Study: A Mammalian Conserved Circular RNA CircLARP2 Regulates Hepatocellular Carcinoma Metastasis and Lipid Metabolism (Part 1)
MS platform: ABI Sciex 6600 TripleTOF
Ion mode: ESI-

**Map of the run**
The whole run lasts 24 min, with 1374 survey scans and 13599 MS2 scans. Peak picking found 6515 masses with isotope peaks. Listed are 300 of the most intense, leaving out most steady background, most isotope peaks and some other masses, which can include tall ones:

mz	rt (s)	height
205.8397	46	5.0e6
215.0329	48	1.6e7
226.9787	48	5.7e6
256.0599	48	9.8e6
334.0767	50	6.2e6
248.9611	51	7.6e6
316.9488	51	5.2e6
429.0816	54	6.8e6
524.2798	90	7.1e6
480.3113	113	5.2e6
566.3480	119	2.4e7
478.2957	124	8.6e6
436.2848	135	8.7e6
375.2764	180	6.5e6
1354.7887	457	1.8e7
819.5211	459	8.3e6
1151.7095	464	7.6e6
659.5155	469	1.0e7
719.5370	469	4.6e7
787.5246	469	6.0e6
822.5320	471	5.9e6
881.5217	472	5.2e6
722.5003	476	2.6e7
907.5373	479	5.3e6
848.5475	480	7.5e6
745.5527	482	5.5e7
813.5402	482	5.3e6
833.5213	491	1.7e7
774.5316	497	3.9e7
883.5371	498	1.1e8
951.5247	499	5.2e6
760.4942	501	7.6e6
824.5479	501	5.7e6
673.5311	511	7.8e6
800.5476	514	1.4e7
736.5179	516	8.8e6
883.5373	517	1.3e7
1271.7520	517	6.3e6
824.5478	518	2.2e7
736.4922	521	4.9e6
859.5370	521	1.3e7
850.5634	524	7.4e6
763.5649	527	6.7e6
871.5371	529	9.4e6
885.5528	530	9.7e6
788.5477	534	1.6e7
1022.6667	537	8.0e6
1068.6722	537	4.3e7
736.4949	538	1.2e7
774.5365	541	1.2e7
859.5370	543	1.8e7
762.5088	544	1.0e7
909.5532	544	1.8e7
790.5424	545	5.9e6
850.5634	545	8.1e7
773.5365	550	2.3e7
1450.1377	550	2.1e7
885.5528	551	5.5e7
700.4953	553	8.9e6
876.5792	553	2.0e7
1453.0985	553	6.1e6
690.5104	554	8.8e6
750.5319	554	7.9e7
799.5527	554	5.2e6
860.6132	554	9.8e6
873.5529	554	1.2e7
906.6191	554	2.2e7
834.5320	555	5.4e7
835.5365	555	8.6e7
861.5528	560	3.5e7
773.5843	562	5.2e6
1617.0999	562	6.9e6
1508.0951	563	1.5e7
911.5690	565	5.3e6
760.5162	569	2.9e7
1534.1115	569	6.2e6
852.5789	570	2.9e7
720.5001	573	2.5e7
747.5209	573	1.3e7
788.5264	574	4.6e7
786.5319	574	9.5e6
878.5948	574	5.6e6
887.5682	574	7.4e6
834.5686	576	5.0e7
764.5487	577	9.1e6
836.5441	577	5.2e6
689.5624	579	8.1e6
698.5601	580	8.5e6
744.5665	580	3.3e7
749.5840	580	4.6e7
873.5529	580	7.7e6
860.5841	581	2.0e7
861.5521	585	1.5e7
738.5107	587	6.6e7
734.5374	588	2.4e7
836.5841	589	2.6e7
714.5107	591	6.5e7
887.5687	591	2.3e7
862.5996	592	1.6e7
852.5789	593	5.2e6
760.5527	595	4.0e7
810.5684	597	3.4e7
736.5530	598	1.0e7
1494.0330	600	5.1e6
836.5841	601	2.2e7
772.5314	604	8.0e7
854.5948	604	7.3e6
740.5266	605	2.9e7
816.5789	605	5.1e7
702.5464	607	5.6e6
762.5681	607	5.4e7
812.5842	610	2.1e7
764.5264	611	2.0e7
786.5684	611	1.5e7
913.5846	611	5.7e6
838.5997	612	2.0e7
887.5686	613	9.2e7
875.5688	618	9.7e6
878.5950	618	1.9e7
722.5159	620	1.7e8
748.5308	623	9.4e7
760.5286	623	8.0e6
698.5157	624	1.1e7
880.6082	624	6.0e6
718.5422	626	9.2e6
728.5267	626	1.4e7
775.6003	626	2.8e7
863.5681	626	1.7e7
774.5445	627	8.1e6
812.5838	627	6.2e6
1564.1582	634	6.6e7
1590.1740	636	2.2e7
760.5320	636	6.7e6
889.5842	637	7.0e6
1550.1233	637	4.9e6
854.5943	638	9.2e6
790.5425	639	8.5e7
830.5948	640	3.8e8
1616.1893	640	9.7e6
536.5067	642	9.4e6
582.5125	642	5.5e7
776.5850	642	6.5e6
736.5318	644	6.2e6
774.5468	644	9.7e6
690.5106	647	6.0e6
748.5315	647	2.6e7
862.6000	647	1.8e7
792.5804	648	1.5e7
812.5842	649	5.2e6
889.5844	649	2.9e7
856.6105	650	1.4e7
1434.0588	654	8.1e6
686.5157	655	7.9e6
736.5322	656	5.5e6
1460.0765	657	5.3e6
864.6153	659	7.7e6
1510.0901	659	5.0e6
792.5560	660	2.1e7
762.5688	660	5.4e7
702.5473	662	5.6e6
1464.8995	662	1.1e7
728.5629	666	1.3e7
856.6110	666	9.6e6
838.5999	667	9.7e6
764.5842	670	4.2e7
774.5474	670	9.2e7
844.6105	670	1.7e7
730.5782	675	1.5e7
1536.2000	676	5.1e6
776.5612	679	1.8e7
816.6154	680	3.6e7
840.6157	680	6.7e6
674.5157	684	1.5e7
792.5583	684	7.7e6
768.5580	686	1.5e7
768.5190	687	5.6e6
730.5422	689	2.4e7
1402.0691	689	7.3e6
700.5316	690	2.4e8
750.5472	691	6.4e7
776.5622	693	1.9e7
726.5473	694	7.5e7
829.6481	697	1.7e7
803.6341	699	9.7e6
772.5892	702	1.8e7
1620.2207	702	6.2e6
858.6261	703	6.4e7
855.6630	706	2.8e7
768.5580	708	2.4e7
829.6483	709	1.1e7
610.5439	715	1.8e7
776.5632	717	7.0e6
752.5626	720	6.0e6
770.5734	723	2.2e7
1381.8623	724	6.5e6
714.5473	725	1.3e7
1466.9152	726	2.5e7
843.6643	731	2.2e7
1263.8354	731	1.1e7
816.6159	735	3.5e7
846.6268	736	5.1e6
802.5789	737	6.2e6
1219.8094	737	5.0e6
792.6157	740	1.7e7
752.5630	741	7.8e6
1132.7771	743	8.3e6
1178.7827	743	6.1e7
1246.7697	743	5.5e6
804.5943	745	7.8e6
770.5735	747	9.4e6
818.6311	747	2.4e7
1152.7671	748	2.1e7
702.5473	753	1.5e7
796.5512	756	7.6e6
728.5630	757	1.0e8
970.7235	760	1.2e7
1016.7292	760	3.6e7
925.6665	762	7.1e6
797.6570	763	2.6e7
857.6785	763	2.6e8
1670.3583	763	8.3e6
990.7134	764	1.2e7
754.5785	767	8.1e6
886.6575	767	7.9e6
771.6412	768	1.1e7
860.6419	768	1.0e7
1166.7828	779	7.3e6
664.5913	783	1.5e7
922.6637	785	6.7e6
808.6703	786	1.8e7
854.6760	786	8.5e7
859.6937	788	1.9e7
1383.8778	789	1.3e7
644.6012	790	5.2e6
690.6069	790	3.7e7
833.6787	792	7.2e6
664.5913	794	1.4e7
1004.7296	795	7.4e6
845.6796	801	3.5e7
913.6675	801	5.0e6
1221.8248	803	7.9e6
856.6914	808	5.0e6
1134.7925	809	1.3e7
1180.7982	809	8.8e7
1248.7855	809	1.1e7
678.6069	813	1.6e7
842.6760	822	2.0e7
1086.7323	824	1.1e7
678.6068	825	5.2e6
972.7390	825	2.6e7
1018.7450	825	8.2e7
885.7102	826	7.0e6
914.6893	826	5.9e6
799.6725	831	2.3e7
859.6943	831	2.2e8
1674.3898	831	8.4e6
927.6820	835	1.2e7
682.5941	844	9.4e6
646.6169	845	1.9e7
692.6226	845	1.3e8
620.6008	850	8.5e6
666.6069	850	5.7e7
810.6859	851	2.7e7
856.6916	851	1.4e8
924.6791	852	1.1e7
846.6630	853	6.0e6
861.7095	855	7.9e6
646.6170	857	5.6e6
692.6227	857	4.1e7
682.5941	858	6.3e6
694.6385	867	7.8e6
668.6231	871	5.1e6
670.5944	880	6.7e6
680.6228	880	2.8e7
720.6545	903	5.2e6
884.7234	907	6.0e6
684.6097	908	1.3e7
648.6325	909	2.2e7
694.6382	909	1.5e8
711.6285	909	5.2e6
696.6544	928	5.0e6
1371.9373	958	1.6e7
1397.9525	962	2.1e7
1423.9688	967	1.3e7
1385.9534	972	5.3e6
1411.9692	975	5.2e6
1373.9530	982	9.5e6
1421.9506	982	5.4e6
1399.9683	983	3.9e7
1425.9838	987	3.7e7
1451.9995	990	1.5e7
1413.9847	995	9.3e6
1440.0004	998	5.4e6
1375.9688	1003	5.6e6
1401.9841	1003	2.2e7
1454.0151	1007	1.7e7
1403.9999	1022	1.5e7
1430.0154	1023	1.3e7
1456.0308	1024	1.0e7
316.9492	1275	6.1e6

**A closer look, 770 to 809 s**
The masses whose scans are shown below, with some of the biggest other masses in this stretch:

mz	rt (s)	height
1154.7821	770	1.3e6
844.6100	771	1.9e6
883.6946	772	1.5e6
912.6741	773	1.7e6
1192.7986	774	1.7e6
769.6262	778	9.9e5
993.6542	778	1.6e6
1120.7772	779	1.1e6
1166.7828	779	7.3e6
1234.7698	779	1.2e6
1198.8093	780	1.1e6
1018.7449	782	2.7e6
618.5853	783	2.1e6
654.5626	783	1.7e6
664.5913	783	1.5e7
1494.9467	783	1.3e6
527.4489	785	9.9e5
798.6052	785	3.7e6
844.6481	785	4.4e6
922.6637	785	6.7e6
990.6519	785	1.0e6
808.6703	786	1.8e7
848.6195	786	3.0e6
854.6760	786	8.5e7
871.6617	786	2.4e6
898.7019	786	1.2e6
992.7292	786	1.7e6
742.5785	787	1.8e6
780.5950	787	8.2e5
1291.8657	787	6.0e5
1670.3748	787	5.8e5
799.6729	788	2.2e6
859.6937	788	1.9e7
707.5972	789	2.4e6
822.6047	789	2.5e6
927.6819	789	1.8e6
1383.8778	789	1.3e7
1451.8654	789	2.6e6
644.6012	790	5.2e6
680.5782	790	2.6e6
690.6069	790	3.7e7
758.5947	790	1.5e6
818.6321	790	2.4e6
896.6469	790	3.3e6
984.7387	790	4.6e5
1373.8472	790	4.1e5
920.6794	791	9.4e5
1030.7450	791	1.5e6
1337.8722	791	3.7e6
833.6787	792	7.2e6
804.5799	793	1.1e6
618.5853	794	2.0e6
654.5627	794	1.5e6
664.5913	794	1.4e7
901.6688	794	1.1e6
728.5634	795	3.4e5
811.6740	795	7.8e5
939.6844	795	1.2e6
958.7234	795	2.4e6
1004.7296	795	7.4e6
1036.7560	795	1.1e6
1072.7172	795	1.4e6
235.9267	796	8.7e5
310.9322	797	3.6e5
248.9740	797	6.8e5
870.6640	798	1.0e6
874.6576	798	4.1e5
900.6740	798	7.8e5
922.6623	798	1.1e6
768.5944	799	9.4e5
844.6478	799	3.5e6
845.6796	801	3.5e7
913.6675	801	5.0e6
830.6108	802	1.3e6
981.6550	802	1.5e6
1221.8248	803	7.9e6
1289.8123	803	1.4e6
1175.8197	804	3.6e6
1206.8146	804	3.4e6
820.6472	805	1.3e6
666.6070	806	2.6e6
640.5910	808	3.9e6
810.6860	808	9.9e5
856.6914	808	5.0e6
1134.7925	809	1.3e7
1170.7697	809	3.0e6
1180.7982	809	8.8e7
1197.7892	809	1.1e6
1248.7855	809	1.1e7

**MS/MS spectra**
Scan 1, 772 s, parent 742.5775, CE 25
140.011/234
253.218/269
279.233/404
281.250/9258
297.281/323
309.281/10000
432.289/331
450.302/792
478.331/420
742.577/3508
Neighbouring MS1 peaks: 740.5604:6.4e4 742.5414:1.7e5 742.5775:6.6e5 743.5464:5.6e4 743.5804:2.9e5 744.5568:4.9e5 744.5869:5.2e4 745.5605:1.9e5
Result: Likely formula C42H82NO7P ([M-H]-, ion C42H81NO7P-). Class: Glycerophospholipids.
Peak assignments: 281.250 C18H33O2-; 309.281 C20H37O2-; 478.331 C24H49NO6P-; 742.577 precursor

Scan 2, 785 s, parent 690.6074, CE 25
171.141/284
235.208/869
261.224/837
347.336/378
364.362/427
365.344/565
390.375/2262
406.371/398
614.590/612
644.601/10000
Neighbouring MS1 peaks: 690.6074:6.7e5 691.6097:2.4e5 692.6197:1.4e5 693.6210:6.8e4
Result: Ion formula C43H80NO5-; adduct and structure open.
Peak assignments: 235.208 C16H27O-; 261.224 C18H29O-; 365.344 C24H45O2-; 390.375 C26H48NO-; 614.590 C41H76NO2- (loss of C2H4O3); 644.601 C42H78NO3- (loss of CH2O2)

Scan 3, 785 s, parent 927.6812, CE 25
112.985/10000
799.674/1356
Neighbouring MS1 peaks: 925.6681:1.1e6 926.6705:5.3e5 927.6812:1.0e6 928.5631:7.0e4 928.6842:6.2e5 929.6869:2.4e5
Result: Ion formula C49H97N2NaO10P-; adduct and structure open. Another ion of the same compound would help confirm this.

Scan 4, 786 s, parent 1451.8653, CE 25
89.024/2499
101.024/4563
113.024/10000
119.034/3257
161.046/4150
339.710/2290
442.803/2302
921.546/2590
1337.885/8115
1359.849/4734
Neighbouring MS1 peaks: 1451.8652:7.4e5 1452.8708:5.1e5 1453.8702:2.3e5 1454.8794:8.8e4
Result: Ion formula C70H128N2NaO27-; adduct and structure open. Another ion of the same compound would help confirm this.
Peak assignments: 113.024 C5H5O3-; 119.034 C4H7O4-; 161.046 C6H9O5-

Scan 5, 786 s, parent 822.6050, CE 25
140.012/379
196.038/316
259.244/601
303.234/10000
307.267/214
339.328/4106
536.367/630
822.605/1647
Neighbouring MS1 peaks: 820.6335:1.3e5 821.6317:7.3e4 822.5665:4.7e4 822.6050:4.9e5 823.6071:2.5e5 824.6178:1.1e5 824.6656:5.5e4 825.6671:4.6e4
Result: PE 20:4_22:0, C47H86NO8P, [M-H]-; phosphatidylethanolamine by its class-specific fragments.
Peak assignments: 259.244 C19H31-; 303.234 C20H31O2-; 339.328 C22H43O2-; 822.605 precursor

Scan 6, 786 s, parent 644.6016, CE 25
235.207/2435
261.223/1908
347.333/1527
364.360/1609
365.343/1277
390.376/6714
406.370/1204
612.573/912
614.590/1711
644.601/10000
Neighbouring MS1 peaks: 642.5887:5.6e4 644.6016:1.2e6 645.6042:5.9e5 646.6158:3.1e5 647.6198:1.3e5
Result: Elutes with scan 2, and together they fit one molecule, C42H79NO3, as [M+HCOO]- there and [M-H]- here. The ion is then C42H78NO3-.
Peak assignments: 235.207 C16H27O-; 261.223 C18H29O-; 347.333 C24H43O-; 364.360 C24H46NO-; 365.343 C24H45O2-; 390.376 C26H48NO-; 406.370 C26H48NO2-; 612.573 C41H74NO2- (loss of CH4O); 614.590 C41H76NO2- (loss of CH2O); 644.601 precursor

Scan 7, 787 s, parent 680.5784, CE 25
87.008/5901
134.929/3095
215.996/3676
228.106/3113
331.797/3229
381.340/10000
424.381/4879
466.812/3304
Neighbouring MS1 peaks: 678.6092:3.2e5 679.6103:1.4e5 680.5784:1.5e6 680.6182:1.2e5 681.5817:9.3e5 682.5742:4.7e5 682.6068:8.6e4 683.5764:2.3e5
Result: Comes out with scan 2, and together they fit one molecule, C42H79NO3, as [M+HCOO]- there and [M+Cl]- here. The ion is then C42H79ClNO3-.

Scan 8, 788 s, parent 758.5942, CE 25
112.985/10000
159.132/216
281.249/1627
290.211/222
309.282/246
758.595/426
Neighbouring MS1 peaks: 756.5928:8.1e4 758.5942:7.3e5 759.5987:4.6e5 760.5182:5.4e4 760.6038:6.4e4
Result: Elutes with scan 2, and the two masses fit one molecule, C42H79NO3, as [M+HCOO]- there and [M+HCOO+HCOONa]- here. Without that clue: Ion formula C44H79F3NO5-; adduct and structure open. Another ion of the same compound would help confirm this.

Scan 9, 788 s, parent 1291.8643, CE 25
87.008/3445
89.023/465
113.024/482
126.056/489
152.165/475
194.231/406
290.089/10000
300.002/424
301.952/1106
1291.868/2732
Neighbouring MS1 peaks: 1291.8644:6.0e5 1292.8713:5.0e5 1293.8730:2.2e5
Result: Likely formula C67H124N2O21 ([M-H]-, ion C67H123N2O21-). Class: Sphingolipids. This scan alone may not settle the call.
Peak assignments: 113.024 C5H5O3-; 126.056 C6H8NO2-; 290.089 C11H16NO8-; 301.952 C4H2N2O14-•; 1291.868 precursor
Candidates for C67H124N2O21 [M-H]-, with the chance of each: GM3 d18:1/26:0, CCCCCCCCCCCCCC=CC(O)C(COC1OC(CO)C(OC2OC(CO)C(O)C(OC3(C(=O)O)CC(O)C(NC(C)=O)C(C(O)C(O)CO)O3)C2O)C(O)C1O)NC(=O)CCCCCCCCCCCCCCCCCCCCCCCCC: 15%; GM3 d20:1/24:0, CCCCCCCCCCCCCCCC=CC(O)C(COC1OC(CO)C(OC2OC(CO)C(O)C(OC3(C(=O)O)CC(O)C(NC(C)=O)C(C(O)C(O)CO)O3)C2O)C(O)C1O)NC(=O)CCCCCCCCCCCCCCCCCCCCCCC: 8%; CCCCCCCCCCCCC=CC(O)C(COC1OC(CO)C(OC2OC(CO)C(O)C(OC3(C(=O)O)CC(O)C(NC(C)=O)C(C(O)C(O)CO)O3)C2O)C(O)C1O)NC(=O)CCCCCCCCCCCCCCCCCCCCCCCCCC: 3%; CCCCCCCCCCCCCCCCCCCCCCCC=CC(O)C(COC1OC(CO)C(OC2OC(CO)C(O)C(OC3(C(=O)O)CC(O)C(NC(C)=O)C(C(O)C(O)CO)O3)C2O)C(O)C1O)NC(=O)CCCCCCCCCCCCCCC: 3%; none of these: 71%

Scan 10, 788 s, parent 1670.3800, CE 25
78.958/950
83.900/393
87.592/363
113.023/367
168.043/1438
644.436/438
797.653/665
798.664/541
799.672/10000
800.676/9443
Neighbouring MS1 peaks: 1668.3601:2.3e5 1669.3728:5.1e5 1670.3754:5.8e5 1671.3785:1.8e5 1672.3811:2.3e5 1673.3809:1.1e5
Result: Tentative composition C100H185N2O16-. Another ion of the same compound would help confirm this. Some main peaks are unassigned, so the spectrum may be mixed.

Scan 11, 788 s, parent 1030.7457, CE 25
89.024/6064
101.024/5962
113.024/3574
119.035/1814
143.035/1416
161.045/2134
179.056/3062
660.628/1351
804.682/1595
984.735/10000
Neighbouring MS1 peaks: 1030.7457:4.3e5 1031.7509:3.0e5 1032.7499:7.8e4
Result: Ion formula C56H104NO15-; adduct and structure open.

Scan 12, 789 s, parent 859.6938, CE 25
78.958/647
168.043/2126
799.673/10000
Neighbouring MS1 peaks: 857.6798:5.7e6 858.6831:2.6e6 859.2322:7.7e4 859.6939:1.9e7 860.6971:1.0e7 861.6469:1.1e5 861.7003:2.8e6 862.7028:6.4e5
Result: Likely formula C47H95N2O6P ([M+HCOO]-, ion C48H96N2O8P-).
Peak assignments: 168.043 C4H11NO4P-; 799.673 C46H92N2O6P- (loss of C2H4O2)

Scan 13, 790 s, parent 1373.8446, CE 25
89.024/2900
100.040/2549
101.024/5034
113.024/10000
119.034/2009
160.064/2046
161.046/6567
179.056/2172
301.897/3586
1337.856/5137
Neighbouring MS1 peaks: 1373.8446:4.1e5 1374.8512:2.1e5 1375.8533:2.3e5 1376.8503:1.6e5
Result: Tentative composition C68H126ClN2O23-.

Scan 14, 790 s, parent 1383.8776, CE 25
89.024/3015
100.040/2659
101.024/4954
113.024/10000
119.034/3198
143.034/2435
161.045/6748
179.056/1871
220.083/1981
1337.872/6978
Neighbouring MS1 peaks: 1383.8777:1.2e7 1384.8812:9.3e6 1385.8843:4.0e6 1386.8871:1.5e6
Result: Appears at about the same time as scan 13, and the two masses fit one molecule, C68H126N2O23, as [M+Cl]- there and [M+HCOO]- here. That would make the ion C69H127N2O25-.
Peak assignments: 100.040 C4H6NO2-; 119.034 C4H7O4-; 143.034 C6H7O4-; 161.045 C6H9O5-; 179.056 C6H11O6-; 220.083 C8H14NO6-; 1337.872 C68H125N2O23- (loss of CH2O2)

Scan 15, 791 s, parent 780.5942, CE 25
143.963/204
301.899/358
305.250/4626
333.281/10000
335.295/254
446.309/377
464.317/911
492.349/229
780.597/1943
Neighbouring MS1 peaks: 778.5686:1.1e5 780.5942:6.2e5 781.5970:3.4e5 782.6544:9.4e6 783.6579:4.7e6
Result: Likely formula C45H84NO7P ([M-H]-, ion C45H83NO7P-). Class: Glycerophospholipids.
Peak assignments: 305.250 C20H33O2-; 333.281 C22H37O2-; 464.317 C23H47NO6P-; 780.597 precursor

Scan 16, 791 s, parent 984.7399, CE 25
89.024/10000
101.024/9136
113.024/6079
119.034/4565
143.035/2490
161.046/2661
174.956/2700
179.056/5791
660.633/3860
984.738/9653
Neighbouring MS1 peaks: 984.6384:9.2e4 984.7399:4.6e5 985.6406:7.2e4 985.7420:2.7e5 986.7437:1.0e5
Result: Ion formula C55H102NO13-; adduct and structure open.

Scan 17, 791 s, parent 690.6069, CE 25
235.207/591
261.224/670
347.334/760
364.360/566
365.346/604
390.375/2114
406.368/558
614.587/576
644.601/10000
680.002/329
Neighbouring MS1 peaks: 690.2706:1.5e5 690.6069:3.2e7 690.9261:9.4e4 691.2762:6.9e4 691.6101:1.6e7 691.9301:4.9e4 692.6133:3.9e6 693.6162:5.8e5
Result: Ion formula C43H80NO5-; adduct and structure open.
Peak assignments: 235.207 C16H27O-; 261.224 C18H29O-; 347.334 C24H43O-; 364.360 C24H46NO-; 390.375 C26H48NO-; 644.601 C42H78NO3- (loss of CH2O2)

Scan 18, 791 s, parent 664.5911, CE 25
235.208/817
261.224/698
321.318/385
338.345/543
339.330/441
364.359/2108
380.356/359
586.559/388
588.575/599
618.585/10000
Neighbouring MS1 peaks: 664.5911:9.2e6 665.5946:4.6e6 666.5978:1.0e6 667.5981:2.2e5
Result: Ion formula C41H78NO5-; adduct and structure open.
Peak assignments: 235.208 C16H27O-; 261.224 C18H29O-; 364.359 C24H46NO-; 588.575 C39H74NO2- (loss of C2H4O3); 618.585 C40H76NO3- (loss of CH2O2)

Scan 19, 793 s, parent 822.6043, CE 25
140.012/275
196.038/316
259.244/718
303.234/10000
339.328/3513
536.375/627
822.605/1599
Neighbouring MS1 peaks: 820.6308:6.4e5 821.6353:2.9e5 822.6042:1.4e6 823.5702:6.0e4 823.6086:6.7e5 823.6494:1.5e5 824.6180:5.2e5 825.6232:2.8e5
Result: [M-H]- of PE 20:4_22:0, C47H86NO8P (rule-based lipid annotation). Chain lengths come from the fragments; sn-positions and double-bond positions are open.
Peak assignments: 259.244 C19H31-; 303.234 C20H31O2-; 339.328 C22H43O2-; 536.375 C27H55NO7P-; 822.605 precursor

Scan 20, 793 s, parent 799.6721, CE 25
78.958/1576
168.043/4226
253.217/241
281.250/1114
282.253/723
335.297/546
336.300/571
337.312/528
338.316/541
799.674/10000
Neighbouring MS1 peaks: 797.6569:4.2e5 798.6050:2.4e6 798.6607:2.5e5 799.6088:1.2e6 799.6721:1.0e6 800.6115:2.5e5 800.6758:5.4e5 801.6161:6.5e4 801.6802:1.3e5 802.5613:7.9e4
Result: Elutes with scan 12, which has this ion among its fragments, so it may be a piece formed before the scan. Going by this scan only: Likely formula C46H93N2O6P ([M-H]-, ion C46H92N2O6P-).
Peak assignments: 168.043 C4H11NO4P-; 281.250 C18H33O2-; 335.297 C22H39O2-; 337.312 C22H41O2-; 799.674 precursor

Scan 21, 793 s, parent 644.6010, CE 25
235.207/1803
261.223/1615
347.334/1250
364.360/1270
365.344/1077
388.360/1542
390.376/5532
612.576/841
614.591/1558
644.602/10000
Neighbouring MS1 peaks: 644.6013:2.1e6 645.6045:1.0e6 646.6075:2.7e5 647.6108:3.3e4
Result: Appears at about the same time as scan 2, and together they fit one molecule, C42H79NO3, as [M+HCOO]- there and [M-H]- here. So this ion is probably C42H78NO3-.
Peak assignments: 235.207 C16H27O-; 261.223 C18H29O-; 347.334 C24H43O-; 364.360 C24H46NO-; 365.344 C24H45O2-; 388.360 C26H46NO-; 390.376 C26H48NO-; 612.576 C41H74NO2- (loss of CH4O); 614.591 C41H76NO2- (loss of CH2O); 644.602 precursor

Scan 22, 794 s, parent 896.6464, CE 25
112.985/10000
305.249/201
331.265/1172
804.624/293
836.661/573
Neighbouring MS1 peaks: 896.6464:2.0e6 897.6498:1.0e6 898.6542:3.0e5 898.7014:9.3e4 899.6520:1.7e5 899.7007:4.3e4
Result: Ion formula C48H89F3NO10-; adduct and structure open. Another ion of the same compound would help confirm this.

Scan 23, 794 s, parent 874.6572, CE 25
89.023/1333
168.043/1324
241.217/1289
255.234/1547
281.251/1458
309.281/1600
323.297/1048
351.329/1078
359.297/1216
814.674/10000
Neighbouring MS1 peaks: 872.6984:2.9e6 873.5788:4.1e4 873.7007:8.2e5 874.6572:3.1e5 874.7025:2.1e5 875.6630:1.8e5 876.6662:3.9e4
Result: Likely formula C47H92NO8P ([M+HCOO]-, ion C48H93NO10P-).
Peak assignments: 168.043 C4H11NO4P-; 241.217 C15H29O2-; 255.234 C16H31O2-; 309.281 C20H37O2-; 323.297 C21H39O2-; 359.297 C24H39O2-

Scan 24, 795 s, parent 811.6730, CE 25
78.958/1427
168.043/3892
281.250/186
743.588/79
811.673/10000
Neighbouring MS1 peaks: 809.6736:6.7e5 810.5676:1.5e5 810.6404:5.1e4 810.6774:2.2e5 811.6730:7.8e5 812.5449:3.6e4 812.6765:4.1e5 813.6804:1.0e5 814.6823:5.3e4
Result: Likely formula C47H93N2O6P ([M-H]-, ion C47H92N2O6P-). Class: Sphingolipids.
Peak assignments: 168.043 C4H11NO4P-; 281.250 C18H33O2-; 811.673 precursor

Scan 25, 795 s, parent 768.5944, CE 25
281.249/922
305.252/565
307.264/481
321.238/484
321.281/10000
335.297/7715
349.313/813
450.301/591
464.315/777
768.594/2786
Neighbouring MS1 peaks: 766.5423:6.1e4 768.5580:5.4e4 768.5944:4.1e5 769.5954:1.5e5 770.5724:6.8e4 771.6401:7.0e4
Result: Likely formula C44H84NO7P ([M-H]-, ion C44H83NO7P-).
Peak assignments: 281.249 C18H33O2-; 307.264 C20H35O2-; 321.281 C21H37O2-; 335.297 C22H39O2-; 349.313 C23H41O2-; 450.301 C22H45NO6P-; 464.315 C23H47NO6P-; 768.594 precursor

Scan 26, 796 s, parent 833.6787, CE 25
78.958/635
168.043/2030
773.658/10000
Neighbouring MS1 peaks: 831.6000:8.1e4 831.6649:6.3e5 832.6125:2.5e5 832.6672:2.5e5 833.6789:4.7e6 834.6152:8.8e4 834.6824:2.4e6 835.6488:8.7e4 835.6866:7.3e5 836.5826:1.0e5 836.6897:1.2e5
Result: [M+HCOO]- of SM 40:0;O2, C45H93N2O6P (rule-based lipid annotation). Sum composition; the individual chains are not resolved.
Peak assignments: 168.043 C4H11NO4P-; 773.658 C44H90N2O6P- (loss of C2H4O2)

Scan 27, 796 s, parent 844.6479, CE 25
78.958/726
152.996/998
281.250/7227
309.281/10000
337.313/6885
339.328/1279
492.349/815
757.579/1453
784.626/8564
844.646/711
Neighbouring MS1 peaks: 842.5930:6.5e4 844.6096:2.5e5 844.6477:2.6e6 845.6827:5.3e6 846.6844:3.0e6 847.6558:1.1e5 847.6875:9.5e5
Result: Likely formula C46H90NO7P ([M+HCOO]-, ion C47H91NO9P-). Class: Glycerophospholipids.
Peak assignments: 78.958 O3P-; 152.996 C3H6O5P-; 281.250 C18H33O2-; 309.281 C20H37O2-; 337.313 C22H41O2-; 339.328 C22H43O2-; 492.349 C25H51NO6P-; 757.579 C43H82O8P- (loss of C4H9NO); 784.626 C45H87NO7P- (loss of C2H4O2); 844.646 precursor

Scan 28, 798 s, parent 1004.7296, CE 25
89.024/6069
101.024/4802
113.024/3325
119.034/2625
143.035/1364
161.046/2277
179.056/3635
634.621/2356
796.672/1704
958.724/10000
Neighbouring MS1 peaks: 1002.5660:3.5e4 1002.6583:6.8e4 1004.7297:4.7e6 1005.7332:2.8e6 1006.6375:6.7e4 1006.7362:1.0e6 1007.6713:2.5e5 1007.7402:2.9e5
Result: Ion formula C54H102NO15-; adduct and structure open. Class: Sphingolipids.
Peak assignments: 113.024 C5H5O3-; 143.035 C6H7O4-; 161.046 C6H9O5-; 179.056 C6H11O6-; 958.724 C53H100NO13- (loss of CH2O2)

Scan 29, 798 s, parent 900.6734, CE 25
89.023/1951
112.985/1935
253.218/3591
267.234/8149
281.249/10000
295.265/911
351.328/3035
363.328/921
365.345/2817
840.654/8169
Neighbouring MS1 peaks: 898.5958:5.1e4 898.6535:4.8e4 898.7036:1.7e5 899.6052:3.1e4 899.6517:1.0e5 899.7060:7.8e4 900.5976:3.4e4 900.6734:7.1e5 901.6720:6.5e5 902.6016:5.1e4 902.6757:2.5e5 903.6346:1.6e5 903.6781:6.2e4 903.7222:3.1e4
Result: Fragments are those of a phosphatidylcholine. Mass fits PC 41:2, C49H94NO8P, as [M+HCOO]-. Sum composition; the individual chains are not resolved.
Peak assignments: 253.218 C16H29O2-; 267.234 C17H31O2-; 281.249 C18H33O2-; 295.265 C19H35O2-; 351.328 C23H43O2-; 363.328 C24H43O2-

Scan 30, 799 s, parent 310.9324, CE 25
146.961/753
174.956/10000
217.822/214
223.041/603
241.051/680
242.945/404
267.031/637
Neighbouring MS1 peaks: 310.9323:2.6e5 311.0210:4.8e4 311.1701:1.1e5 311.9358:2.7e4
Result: Reads as inorganic or metal-containing ion.

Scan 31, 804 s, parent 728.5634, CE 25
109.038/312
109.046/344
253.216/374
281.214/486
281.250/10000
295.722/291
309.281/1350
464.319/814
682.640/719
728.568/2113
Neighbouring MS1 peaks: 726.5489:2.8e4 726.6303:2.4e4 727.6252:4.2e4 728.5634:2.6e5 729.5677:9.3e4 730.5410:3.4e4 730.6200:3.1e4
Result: Likely formula C41H80NO7P ([M-H]-, ion C41H79NO7P-). Class: Glycerophospholipids.
Peak assignments: 281.250 C18H33O2-; 309.281 C20H37O2-; 728.568 precursor

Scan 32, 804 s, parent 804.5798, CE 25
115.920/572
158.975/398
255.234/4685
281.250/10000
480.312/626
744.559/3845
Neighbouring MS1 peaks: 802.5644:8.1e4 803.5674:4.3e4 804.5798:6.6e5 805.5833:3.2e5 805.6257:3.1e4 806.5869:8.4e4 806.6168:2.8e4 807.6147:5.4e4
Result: Fragments are those of a phosphatidylcholine. Mass fits PC 16:0_18:1, C42H82NO8P, as [M+HCOO]-. Double-bond positions are not determined.
Peak assignments: 255.234 C16H31O2-; 281.250 C18H33O2-; 480.312 C23H47NO7P-; 744.559 C41H79NO8P- (loss of C2H4O2)

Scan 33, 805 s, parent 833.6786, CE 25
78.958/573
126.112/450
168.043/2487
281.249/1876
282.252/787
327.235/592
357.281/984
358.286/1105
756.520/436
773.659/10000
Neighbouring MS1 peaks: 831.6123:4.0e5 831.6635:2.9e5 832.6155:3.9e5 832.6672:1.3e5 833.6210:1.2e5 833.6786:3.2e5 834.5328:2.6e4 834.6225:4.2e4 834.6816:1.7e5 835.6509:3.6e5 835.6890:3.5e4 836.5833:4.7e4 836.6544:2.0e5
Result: Fragments are those of a sphingomyelin. Mass fits SM 40:0;O2, C45H93N2O6P, as [M+HCOO]-.
Peak assignments: 78.958 O3P-; 168.043 C4H11NO4P-; 281.249 C18H33O2-; 357.281 C24H37O2-

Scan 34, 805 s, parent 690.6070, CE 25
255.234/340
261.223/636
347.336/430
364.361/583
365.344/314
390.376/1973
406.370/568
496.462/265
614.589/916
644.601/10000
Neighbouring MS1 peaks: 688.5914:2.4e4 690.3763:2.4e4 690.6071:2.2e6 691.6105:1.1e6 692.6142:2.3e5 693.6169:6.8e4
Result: Ion formula C43H80NO5-; adduct and structure open.
Peak assignments: 261.223 C18H29O-; 390.376 C26H48NO-; 406.370 C26H48NO2-; 614.589 C41H76NO2- (loss of C2H4O3); 644.601 C42H78NO3- (loss of CH2O2)

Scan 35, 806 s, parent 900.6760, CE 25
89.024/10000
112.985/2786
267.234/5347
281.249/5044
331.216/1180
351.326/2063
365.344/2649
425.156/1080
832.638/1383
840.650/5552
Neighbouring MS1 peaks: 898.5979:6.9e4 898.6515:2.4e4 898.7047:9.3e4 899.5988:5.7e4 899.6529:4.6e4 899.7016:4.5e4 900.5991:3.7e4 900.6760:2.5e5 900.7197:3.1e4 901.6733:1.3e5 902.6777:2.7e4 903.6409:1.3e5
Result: phosphatidylcholine; PC 17:1_24:1; C49H94NO8P; [M+HCOO]-. Chain lengths come from the fragments; sn-positions and double-bond positions are open.
Peak assignments: 267.234 C17H31O2-; 281.249 C18H33O2-; 331.216 C20H29NO3-•; 365.344 C24H45O2-; 840.650 C48H91NO8P- (loss of C2H4O2)

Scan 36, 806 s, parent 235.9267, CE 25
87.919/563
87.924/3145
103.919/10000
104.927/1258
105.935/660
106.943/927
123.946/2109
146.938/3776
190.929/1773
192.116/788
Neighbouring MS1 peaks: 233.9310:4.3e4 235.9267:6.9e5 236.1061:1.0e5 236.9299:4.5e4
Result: Reads as inorganic or metal-containing ion.

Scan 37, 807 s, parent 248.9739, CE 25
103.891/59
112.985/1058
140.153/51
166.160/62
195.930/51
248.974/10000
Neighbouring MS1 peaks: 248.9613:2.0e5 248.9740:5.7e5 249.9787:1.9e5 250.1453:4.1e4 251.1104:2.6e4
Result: Reads as inorganic or metal-containing ion.

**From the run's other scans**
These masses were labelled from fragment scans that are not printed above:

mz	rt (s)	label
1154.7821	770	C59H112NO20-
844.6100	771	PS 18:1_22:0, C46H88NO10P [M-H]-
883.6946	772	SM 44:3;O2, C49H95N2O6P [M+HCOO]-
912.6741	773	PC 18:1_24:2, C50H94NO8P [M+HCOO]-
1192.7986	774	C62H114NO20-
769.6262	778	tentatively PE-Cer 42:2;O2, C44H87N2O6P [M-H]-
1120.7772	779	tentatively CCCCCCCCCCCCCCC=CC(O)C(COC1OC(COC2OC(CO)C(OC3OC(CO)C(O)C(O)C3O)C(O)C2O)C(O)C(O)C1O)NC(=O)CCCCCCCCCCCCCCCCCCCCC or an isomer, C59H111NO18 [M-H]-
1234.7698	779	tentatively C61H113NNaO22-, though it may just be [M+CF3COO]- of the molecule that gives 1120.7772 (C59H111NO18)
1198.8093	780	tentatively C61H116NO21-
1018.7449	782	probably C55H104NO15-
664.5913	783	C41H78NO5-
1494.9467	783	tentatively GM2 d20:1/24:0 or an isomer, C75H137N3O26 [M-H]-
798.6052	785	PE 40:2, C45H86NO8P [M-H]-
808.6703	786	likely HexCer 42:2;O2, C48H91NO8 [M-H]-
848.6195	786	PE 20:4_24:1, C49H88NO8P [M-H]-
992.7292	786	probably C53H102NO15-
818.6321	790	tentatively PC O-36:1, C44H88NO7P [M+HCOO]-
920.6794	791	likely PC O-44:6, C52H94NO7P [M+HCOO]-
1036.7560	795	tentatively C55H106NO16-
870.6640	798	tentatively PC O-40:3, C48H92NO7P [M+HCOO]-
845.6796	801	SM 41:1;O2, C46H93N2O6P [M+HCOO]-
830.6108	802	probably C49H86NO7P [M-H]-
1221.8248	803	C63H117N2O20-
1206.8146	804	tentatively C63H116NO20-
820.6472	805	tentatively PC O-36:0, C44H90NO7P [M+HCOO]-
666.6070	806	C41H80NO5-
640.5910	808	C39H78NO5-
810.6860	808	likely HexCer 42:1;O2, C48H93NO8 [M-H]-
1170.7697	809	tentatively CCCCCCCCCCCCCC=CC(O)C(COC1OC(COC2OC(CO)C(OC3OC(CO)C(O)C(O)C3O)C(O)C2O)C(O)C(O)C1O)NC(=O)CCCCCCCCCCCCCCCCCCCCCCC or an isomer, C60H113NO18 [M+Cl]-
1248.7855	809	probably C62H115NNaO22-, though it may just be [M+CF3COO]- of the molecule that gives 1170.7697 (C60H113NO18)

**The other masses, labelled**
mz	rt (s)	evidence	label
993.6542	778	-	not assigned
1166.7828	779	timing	probably [M+HCOO]- of the molecule that gives 1120.7772 (C59H111NO18)
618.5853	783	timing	probably [M-H]- of the molecule that gives 664.5913 (C40H77NO3)
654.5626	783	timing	probably [M+Cl]- of the molecule that gives 664.5913 (C40H77NO3)
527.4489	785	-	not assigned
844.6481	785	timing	probably [M+Cl]- of the molecule that gives 808.6703 (likely HexCer 42:2;O2)
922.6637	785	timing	probably [M+CF3COO]- of the molecule that gives 808.6703 (likely HexCer 42:2;O2)
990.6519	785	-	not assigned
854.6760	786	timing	probably [M+HCOO]- of the molecule that gives 808.6703 (likely HexCer 42:2;O2)
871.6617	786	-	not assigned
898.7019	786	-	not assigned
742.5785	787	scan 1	probably C42H82NO7P [M-H]-
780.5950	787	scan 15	probably C45H84NO7P [M-H]-
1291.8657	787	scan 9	probably C67H124N2O21 [M-H]-
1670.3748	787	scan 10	tentatively C100H185N2O16- (the spectrum may be mixed)
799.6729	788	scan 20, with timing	C46H92N2O6P-, probably an in-source fragment of the molecule that gives 859.6937 (C47H95N2O6P)
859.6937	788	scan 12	probably C47H95N2O6P [M+HCOO]-
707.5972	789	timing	probably [M+NO3]- of the molecule that gives 690.6069 (C42H79NO3)
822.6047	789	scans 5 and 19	PE 20:4_22:0, C47H86NO8P [M-H]-
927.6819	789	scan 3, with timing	probably [M+HCOO+HCOONa]- of the molecule that gives 859.6937 (C47H95N2O6P)
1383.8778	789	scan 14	C69H127N2O25-, which with 1337.8722, 1373.8472 and 1451.8654 fits [M+HCOO]- of C68H126N2O23
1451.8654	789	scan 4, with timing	probably [M+HCOO+HCOONa]- of the molecule that gives 1383.8778 (C68H126N2O23)
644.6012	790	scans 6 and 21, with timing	probably [M-H]- of the molecule that gives 690.6069 (C42H79NO3)
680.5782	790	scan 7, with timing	probably [M+Cl]- of the molecule that gives 690.6069 (C42H79NO3)
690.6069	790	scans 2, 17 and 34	C43H80NO5-, which with 644.6012, 680.5782 and 707.5972 fits [M+HCOO]- of C42H79NO3
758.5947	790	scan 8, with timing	probably C44H79F3NO5-, though it may just be [M+HCOO+HCOONa]- of the molecule that gives 690.6069 (C42H79NO3)
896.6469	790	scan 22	probably C48H89F3NO10-
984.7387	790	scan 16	probably C55H102NO13-
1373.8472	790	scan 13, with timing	probably [M+Cl]- of the molecule that gives 1383.8778 (C68H126N2O23)
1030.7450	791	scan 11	probably C56H104NO15-
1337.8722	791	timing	probably [M-H]- of the molecule that gives 1383.8778 (C68H126N2O23)
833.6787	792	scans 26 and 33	SM 40:0;O2, C45H93N2O6P [M+HCOO]-
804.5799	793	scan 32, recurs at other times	PC 16:0_18:1, C42H82NO8P [M+HCOO]- (perhaps background, or a peak's tail)
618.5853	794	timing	probably [M-H]- of the molecule that gives 664.5913 (C40H77NO3)
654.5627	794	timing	probably [M+Cl]- of the molecule that gives 664.5913 (C40H77NO3)
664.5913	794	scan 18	C41H78NO5-, which with 618.5853 and 654.5627 fits [M+HCOO]- of C40H77NO3
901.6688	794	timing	probably [M+HCOO+HCOONa]- of the molecule that gives 833.6787 (SM 40:0;O2)
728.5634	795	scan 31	probably C41H80NO7P [M-H]-
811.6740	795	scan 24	probably C47H93N2O6P [M-H]-
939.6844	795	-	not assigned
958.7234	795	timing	probably [M-H]- of the molecule that gives 1004.7296 (C53H101NO13)
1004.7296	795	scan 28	C54H102NO15-, which with 958.7234 and 1072.7172 fits [M+HCOO]- of C53H101NO13
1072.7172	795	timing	probably [M+HCOO+HCOONa]- of the molecule that gives 1004.7296 (C53H101NO13)
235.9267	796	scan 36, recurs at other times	probably an inorganic or metal-containing ion (perhaps background, or a peak's tail)
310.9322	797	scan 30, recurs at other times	probably an inorganic or metal-containing ion (perhaps background, or a peak's tail)
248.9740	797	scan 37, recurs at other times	probably an inorganic or metal-containing ion (perhaps background, or a peak's tail)
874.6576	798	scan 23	probably C47H92NO8P [M+HCOO]-
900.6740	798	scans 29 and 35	PC 41:2, C49H94NO8P [M+HCOO]-
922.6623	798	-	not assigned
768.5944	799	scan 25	probably C44H84NO7P [M-H]-
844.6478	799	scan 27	probably C46H90NO7P [M+HCOO]-
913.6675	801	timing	probably [M+HCOO+HCOONa]- of the molecule that gives 845.6796 (SM 41:1;O2)
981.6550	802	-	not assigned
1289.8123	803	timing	probably [M+HCOO+HCOONa]- of the molecule that gives 1221.8248 (C62H116N2O18)
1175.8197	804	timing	probably [M-H]- of the molecule that gives 1221.8248 (C62H116N2O18)
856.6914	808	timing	probably [M+HCOO]- of the molecule that gives 810.6860 (likely HexCer 42:1;O2)
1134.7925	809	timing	probably [M-H]- of the molecule that gives 1170.7697 (C60H113NO18)
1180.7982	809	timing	probably [M+HCOO]- of the molecule that gives 1170.7697 (C60H113NO18)
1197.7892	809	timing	probably [M+NO3]- of the molecule that gives 1170.7697 (C60H113NO18)

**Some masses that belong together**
- At 779 s, 2 masses probably come from one molecule, tentatively CCCCCCCCCCCCCCC=CC(O)C(COC1OC(COC2OC(CO)C(OC3OC(CO)C(O)C(O)C3O)C(O)C2O)C(O)C(O)C1O)NC(=O)CCCCCCCCCCCCCCCCCCCCC or an isomer (C59H111NO18): 1120.7772 [M-H]- and 1166.7828 [M+HCOO]-.
- At 783 s, 3 masses probably come from one molecule, C40H77NO3: 664.5913 [M+HCOO]-, 618.5853 [M-H]- and 654.5626 [M+Cl]-.
- At 786 s, 4 masses probably come from one molecule, likely HexCer 42:2;O2 (C48H91NO8): 808.6703 [M-H]-, 854.6760 [M+HCOO]-, 844.6481 [M+Cl]- and 922.6637 [M+CF3COO]-.
- At 788 s, 3 masses probably come from one molecule, C47H95N2O6P: 859.6937 [M+HCOO]-, 927.6819 [M+HCOO+HCOONa]- and 799.6729 fragment.
- At 789 s, 4 masses probably come from one molecule, C68H126N2O23: 1383.8778 [M+HCOO]-, 1337.8722 [M-H]-, 1373.8472 [M+Cl]- and 1451.8654 [M+HCOO+HCOONa]-.
- At 790 s, 4 masses probably come from one molecule, C42H79NO3: 690.6069 [M+HCOO]-, 644.6012 [M-H]-, 680.5782 [M+Cl]- and 707.5972 [M+NO3]-.
- At 792 s, 2 masses probably come from one molecule, SM 40:0;O2 (C45H93N2O6P): 833.6787 [M+HCOO]- and 901.6688 [M+HCOO+HCOONa]-.
- At 794 s, 3 masses probably come from one molecule, C40H77NO3: 664.5913 [M+HCOO]-, 618.5853 [M-H]- and 654.5627 [M+Cl]-.
- At 795 s, 3 masses probably come from one molecule, C53H101NO13: 1004.7296 [M+HCOO]-, 958.7234 [M-H]- and 1072.7172 [M+HCOO+HCOONa]-.
- At 801 s, 2 masses probably come from one molecule, SM 41:1;O2 (C46H93N2O6P): 845.6796 [M+HCOO]- and 913.6675 [M+HCOO+HCOONa]-.
- At 803 s, 3 masses probably come from one molecule, C62H116N2O18: 1221.8248 [M+HCOO]-, 1175.8197 [M-H]- and 1289.8123 [M+HCOO+HCOONa]-.
- At 808 s, 2 masses probably come from one molecule, likely HexCer 42:1;O2 (C48H93NO8): 810.6860 [M-H]- and 856.6914 [M+HCOO]-.
- At 809 s, 4 masses probably come from one molecule, tentatively CCCCCCCCCCCCCC=CC(O)C(COC1OC(COC2OC(CO)C(OC3OC(CO)C(O)C(O)C3O)C(O)C2O)C(O)C(O)C1O)NC(=O)CCCCCCCCCCCCCCCCCCCCCCC or an isomer (C60H113NO18): 1170.7697 [M+Cl]-, 1134.7925 [M-H]-, 1180.7982 [M+HCOO]- and 1197.7892 [M+NO3]-.